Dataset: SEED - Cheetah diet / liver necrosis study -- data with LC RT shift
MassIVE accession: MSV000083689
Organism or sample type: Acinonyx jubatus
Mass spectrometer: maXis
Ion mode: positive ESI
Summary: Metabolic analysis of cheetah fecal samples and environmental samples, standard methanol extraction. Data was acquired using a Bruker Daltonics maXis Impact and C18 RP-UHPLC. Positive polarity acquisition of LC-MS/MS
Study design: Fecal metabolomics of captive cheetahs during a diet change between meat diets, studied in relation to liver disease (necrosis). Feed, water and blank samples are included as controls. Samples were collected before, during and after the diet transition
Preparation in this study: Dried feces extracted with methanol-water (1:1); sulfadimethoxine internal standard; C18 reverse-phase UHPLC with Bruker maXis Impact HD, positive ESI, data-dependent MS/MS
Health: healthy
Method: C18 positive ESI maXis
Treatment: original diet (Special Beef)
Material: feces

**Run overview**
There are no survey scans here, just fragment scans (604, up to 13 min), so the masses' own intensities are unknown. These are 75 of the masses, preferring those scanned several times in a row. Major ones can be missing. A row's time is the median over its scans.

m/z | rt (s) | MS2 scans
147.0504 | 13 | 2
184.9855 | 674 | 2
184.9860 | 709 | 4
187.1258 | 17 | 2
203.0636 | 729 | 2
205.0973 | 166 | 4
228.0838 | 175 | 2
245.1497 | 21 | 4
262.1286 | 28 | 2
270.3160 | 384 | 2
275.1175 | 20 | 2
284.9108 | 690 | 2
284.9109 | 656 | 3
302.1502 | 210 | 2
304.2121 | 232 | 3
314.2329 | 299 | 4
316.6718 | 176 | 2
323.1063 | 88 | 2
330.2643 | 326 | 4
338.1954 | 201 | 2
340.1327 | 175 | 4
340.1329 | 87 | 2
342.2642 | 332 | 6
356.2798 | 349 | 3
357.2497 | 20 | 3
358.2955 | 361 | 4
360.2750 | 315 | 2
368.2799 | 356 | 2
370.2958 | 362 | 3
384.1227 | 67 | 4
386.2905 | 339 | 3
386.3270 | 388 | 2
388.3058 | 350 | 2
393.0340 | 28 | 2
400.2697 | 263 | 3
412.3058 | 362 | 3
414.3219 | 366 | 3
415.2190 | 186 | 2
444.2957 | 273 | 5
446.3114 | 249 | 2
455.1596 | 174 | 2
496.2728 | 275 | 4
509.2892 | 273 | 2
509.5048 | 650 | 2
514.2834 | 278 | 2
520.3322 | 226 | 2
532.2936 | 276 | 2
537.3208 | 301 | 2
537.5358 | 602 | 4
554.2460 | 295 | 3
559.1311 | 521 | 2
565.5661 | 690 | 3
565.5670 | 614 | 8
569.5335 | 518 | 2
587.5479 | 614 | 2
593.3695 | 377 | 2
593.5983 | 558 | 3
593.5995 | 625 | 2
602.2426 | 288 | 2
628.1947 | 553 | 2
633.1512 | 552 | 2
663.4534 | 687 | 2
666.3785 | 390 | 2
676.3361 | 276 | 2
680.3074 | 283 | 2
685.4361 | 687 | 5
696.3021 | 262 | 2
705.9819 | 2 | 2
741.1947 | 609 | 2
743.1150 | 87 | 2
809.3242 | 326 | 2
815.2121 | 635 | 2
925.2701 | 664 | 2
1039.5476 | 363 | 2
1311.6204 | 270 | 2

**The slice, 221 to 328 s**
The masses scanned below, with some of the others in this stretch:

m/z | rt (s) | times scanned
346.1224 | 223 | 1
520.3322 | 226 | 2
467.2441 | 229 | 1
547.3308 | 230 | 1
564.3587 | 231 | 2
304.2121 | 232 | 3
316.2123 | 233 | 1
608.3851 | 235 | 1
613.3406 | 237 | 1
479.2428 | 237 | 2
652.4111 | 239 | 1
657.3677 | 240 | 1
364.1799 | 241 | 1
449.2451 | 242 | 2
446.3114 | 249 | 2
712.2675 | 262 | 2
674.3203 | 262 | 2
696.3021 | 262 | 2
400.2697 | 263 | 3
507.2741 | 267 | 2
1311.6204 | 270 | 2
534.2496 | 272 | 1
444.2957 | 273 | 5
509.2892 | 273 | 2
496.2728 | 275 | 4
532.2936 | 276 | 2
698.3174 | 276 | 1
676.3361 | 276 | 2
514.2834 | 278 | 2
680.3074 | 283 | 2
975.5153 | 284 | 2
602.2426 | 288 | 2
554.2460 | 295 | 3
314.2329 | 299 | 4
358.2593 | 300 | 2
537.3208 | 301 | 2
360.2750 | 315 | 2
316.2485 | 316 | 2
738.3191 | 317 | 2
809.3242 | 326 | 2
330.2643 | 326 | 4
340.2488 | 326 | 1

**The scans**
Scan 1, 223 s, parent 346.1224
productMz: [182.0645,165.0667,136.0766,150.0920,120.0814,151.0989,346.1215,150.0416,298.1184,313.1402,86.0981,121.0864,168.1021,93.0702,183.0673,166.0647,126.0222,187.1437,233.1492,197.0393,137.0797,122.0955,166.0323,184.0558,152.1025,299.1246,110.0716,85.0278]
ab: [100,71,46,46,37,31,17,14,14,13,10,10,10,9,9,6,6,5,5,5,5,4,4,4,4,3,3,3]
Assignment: C17H20N3O3S+; most likely C17H19N3O3S as [M+H]+. No structure assigned.
Peak assignments: 93.0702: C7H9+; 120.0814: C8H10N+; 126.0222: C2H8NO3S+; 136.0766: C8H10NO+; 150.0920: C9H12NO+; 151.0989: C9H13NO+•; 165.0667: C8H9N2O2+; 166.0323: C8H8NOS+; 168.1021: C9H14NO2+; 182.0645: C9H12NOS+; 298.1184: C16H16N3O3+ loss of CH4S; 346.1215: C17H20N3O3S+ precursor
Ranked candidates for C17H19N3O3S [M+H]+: COc1cc2[nH]c(SCc3ncc(C)c(OC)c3C)nc2cc1O (in silico) (8%); COc1ccc2c(c1)N=C(SCc1ncc(C)c(OC)c1C)[NH+]2[O-] (6%); COc1ccc2nc(SCc3ncc(C)c(OC)c3C)[nH]c2c1O (in silico) (3%); not listed (83%)

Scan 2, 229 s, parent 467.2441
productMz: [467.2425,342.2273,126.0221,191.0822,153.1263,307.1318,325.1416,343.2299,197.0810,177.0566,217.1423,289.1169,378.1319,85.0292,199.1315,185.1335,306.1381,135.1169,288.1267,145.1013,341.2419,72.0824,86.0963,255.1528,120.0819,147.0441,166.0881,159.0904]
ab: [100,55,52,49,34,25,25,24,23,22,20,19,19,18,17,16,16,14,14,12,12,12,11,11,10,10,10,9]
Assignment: Small ions: 145.1013 C11H13+, 135.1169 C10H15+, 86.0963 C5H12N+.

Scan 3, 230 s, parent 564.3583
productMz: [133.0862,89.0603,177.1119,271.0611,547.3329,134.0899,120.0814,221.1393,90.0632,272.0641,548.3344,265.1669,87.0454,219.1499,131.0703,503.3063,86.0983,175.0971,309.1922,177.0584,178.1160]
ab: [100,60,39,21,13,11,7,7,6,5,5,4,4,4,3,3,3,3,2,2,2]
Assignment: Likely dodecaethylene glycol, OCCOCCOCCOCCOCCOCCOCCOCCOCCOCCOCCOCCO (C24H50O13, [M+NH4]+). Class: Organooxygen compounds.
Peak assignments: 89.0603: C4H9O2+; 133.0862: C6H13O3+; 177.1119: C8H17O4+; 221.1393: C10H21O5+; 547.3329: C24H51O13+ loss of NH3
Ranked candidates for C24H50O13 [M+NH4]+: dodecaethylene glycol, OCCOCCOCCOCCOCCOCCOCCOCCOCCOCCOCCOCCO (71%); not listed (29%)

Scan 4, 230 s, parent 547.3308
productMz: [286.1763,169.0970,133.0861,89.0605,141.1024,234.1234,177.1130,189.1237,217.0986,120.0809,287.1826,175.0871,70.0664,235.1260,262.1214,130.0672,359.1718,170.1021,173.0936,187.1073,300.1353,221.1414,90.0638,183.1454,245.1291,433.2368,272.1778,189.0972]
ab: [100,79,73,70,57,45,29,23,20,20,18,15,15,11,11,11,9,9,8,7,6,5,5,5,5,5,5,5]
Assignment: Appears at about the same time as scan 3, and the two masses fit one molecule, C24H50O13, as [M+NH4]+ there and [M+H]+ here. Going by this scan only: Small ions: 141.1024 C7H13N2O+, 133.0861 C6H13O3+, 120.0809 C8H10N+.

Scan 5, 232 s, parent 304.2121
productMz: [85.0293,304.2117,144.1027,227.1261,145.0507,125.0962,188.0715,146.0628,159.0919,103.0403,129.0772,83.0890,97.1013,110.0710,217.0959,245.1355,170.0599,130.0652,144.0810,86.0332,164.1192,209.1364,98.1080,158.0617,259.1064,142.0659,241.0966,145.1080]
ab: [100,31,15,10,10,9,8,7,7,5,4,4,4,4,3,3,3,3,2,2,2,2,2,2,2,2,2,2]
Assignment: Fragments are those of a acylcarnitine. Mass fits CAR 8:0;O, C15H29NO5, as [M+H]+.
Peak assignments: 85.0293: C4H5O2+; 125.0962: C8H13O+; 144.1027: C7H14NO2+; 145.0507: C6H9O4+; 304.2117: C15H30NO5+ precursor

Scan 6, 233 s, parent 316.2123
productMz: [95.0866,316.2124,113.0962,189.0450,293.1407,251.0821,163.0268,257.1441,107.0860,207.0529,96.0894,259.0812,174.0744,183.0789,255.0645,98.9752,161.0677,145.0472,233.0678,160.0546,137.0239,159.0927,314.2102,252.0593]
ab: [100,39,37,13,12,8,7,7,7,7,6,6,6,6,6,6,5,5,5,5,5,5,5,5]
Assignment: Tentative composition C16H30NO5+.
Peak assignments: 95.0866: C7H11+; 107.0860: C8H11+; 113.0962: C7H13O+; 137.0239: C7H5O3+

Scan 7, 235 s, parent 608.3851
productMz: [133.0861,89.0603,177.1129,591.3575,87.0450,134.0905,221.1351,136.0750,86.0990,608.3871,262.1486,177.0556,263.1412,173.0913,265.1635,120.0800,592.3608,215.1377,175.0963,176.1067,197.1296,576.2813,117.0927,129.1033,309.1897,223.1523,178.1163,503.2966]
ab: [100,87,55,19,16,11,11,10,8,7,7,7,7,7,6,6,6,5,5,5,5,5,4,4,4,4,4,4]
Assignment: Best structure, with high confidence: HO-PEG13-OH, OCCOCCOCCOCCOCCOCCOCCOCCOCCOCCOCCOCCOCCO (C26H54O14, [M+NH4]+).
Peak assignments: 87.0450: C4H7O2+; 89.0603: C4H9O2+; 133.0861: C6H13O3+; 175.0963: C8H15O4+; 176.1067: C11H14NO+; 177.0556: C10H9O3+; 177.1129: C8H17O4+; 608.3871: C26H58NO14+ precursor
Ranked candidates for C26H54O14 [M+NH4]+: HO-PEG13-OH, OCCOCCOCCOCCOCCOCCOCCOCCOCCOCCOCCOCCOCCO (93%); not listed (7%)

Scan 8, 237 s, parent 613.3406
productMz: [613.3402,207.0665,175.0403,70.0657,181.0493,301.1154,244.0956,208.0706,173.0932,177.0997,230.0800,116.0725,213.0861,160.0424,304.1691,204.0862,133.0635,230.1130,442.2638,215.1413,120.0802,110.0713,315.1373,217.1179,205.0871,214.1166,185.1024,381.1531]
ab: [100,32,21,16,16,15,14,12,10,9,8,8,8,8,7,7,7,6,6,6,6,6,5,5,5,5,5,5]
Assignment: Appears at about the same time as scan 7, and the two masses fit one molecule, C26H54O14, as [M+NH4]+ there and [M+Na]+ here. Without that clue: Small ions: 110.0713 C5H8N3+, 70.0657 C4H8N+.

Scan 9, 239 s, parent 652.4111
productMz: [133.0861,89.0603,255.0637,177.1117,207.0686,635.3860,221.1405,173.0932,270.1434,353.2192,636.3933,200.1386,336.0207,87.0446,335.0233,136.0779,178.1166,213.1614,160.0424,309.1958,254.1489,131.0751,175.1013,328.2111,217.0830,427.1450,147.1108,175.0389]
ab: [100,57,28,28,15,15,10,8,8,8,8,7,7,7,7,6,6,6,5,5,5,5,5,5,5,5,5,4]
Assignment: Likely HO-PEG14-OH, OCCOCCOCCOCCOCCOCCOCCOCCOCCOCCOCCOCCOCCOCCO (C28H58O15, [M+NH4]+).
Peak assignments: 87.0446: C4H7O2+; 89.0603: C4H9O2+; 133.0861: C6H13O3+; 175.0389: C10H7O3+; 177.1117: C8H17O4+; 207.0686: C14H9NO+•; 635.3860: C28H59O15+ loss of NH3
Ranked candidates for C28H58O15 [M+NH4]+: HO-PEG14-OH, OCCOCCOCCOCCOCCOCCOCCOCCOCCOCCOCCOCCOCCOCCO (81%); not listed (19%)

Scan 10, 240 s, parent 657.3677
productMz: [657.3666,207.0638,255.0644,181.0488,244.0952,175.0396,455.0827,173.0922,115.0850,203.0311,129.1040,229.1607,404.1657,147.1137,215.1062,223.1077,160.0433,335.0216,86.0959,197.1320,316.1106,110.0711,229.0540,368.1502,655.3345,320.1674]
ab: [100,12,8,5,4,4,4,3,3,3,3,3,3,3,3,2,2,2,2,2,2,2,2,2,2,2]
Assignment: Appears at about the same time as scan 9, and together they fit one molecule, C28H58O15, as [M+NH4]+ there and [M+Na]+ here. From this scan alone: Small ions: 173.0922 C7H13N2O3+, 110.0711 C5H8N3+.

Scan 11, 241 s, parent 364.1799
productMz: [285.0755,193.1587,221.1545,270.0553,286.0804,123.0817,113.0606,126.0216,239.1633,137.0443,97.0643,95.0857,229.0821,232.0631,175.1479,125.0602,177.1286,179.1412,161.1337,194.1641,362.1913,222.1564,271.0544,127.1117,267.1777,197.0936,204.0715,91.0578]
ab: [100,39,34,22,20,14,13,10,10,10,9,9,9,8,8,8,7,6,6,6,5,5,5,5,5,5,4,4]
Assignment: Small ions: 125.0602 C7H9O2+, 95.0857 C7H11+.

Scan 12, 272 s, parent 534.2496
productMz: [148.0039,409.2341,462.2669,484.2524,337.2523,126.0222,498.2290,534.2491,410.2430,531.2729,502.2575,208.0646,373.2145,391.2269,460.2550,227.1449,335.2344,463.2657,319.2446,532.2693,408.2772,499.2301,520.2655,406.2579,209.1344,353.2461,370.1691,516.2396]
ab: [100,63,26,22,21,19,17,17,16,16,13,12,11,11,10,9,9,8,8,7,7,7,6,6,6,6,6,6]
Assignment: C26H41NNaO7S+; most likely C26H41NO7S as [M+Na]+. No structure assigned. Class: Steroids and steroid derivatives.
Peak assignments: 126.0222: C2H8NO3S+; 208.0646: C7H14NO4S+; 209.1344: C11H22NaS+; 227.1449: C11H24NaOS+; 319.2446: C19H36NaS+; 335.2344: C22H32NaO+; 353.2461: C22H34NaO2+; 370.1691: C18H28NO5S+; 406.2579: C21H37NNaO5+; 410.2430: C24H35NaO4+•; 516.2396: C26H39NNaO6S+ loss of H2O; 534.2491: C26H41NNaO7S+ precursor
Ranked candidates for C26H41NO7S [M+Na]+: CC(CCC(=O)NCCS(=O)(=O)O)C1CCC2C3C(=O)CC4CC(O)CCC4(C)C3CC(=O)C12C (in silico) (10%); not listed (90%)

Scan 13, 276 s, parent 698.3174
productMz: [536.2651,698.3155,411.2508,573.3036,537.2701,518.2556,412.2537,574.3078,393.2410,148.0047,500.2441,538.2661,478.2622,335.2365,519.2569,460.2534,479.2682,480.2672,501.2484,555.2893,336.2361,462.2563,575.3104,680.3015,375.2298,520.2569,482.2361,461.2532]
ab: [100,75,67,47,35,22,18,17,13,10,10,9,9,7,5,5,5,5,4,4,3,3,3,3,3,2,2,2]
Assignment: Mass differences fit C6H10O5 to 536.2651, C6H12O6 to 518.2556. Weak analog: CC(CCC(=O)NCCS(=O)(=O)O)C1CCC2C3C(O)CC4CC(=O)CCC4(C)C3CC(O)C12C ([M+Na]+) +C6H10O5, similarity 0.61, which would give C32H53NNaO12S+.

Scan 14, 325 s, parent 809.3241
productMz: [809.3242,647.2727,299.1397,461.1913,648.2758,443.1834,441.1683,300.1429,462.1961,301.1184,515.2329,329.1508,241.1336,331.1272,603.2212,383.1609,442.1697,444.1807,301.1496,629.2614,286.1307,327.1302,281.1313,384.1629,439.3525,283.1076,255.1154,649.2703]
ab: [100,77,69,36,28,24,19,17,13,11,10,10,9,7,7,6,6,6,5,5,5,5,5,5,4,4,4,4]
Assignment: Tentative composition C40H49N4O14+.
Peak assignments: 241.1336: C15H17N2O+; 283.1076: C16H15N2O3+; 299.1397: C17H19N2O3+; 301.1184: C16H17N2O4+; 301.1496: C11H25O9+; 329.1508: C18H21N2O4+; 383.1609: C21H23N2O5+; 384.1629: C13H26N3O10+; 441.1683: C11H29N4O14+; 443.1834: C23H27N2O7+; 444.1807: C27H26NO5+; 461.1913: C20H31NO11+•; 603.2212: C29H35N2O12+; 647.2727: C34H39N4O9+; 809.3242: C40H49N4O14+ precursor

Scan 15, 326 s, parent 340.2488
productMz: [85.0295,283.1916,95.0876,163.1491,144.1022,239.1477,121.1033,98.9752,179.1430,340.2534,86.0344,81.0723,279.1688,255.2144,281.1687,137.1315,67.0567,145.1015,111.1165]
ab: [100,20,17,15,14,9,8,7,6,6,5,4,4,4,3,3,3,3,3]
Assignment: Small ions: 163.1491 C12H19+, 144.1022 C7H14NO2+.

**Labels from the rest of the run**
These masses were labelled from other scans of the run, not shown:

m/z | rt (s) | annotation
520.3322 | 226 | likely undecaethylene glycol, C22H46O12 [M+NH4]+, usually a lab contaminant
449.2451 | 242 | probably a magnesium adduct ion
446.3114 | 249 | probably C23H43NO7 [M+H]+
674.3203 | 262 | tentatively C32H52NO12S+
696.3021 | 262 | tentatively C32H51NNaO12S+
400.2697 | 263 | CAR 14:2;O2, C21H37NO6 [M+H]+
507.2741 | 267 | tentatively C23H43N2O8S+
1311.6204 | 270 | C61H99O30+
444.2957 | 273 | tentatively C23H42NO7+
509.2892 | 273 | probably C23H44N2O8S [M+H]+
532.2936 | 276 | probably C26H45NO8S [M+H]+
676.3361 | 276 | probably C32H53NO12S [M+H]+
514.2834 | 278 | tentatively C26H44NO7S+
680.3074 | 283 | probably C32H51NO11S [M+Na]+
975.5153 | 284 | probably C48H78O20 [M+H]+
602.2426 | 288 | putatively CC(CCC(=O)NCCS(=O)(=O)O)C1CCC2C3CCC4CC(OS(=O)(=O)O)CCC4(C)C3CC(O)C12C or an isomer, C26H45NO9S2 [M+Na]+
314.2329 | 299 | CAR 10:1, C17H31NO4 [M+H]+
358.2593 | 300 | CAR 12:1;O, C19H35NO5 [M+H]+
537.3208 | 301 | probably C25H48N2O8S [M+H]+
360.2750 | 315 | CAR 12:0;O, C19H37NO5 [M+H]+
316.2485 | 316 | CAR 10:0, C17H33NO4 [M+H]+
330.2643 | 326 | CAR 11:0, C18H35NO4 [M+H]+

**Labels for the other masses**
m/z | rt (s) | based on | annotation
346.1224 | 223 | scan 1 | probably C17H19N3O3S [M+H]+
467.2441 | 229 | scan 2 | unknown
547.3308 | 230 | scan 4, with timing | probably [M+H]+ of the molecule that gives 564.3587 (likely dodecaethylene glycol), usually a lab contaminant
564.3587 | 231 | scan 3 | likely dodecaethylene glycol, C24H50O13 [M+NH4]+, usually a lab contaminant
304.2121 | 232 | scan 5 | CAR 8:0;O, C15H29NO5 [M+H]+
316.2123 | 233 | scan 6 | tentatively C16H30NO5+
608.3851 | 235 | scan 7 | HO-PEG13-OH, C26H54O14 [M+NH4]+, usually a lab contaminant
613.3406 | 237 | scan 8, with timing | probably [M+Na]+ of the molecule that gives 608.3851 (HO-PEG13-OH), usually a lab contaminant
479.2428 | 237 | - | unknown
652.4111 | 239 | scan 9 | likely HO-PEG14-OH, C28H58O15 [M+NH4]+, usually a lab contaminant
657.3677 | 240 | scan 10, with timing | probably [M+Na]+ of the molecule that gives 652.4111 (likely HO-PEG14-OH), usually a lab contaminant
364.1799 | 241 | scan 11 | unknown
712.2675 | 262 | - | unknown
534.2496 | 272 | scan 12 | probably C26H41NO7S [M+Na]+
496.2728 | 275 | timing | probably [M+H-2H2O]+ of the molecule that gives 532.2936 (C26H45NO8S)
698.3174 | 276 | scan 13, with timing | probably [M+Na]+ of the molecule that gives 676.3361 (C32H53NO12S)
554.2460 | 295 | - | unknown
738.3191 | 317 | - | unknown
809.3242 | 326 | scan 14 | tentatively C40H49N4O14+
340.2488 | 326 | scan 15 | unknown

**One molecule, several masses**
- At 231 s, 2 masses probably come from one molecule, likely dodecaethylene glycol (C24H50O13), usually a lab contaminant: 564.3587 [M+NH4]+ and 547.3308 [M+H]+.
- At 235 s, 2 masses probably come from one molecule, HO-PEG13-OH (C26H54O14), usually a lab contaminant: 608.3851 [M+NH4]+ and 613.3406 [M+Na]+.
- At 239 s, 2 masses probably come from one molecule, likely HO-PEG14-OH (C28H58O15), usually a lab contaminant: 652.4111 [M+NH4]+ and 657.3677 [M+Na]+.
- At 276 s, 2 masses probably come from one molecule, C26H45NO8S: 532.2936 [M+H]+ and 496.2728 [M+H-2H2O]+.
- At 276 s, 2 masses probably come from one molecule, C32H53NO12S: 676.3361 [M+H]+ and 698.3174 [M+Na]+.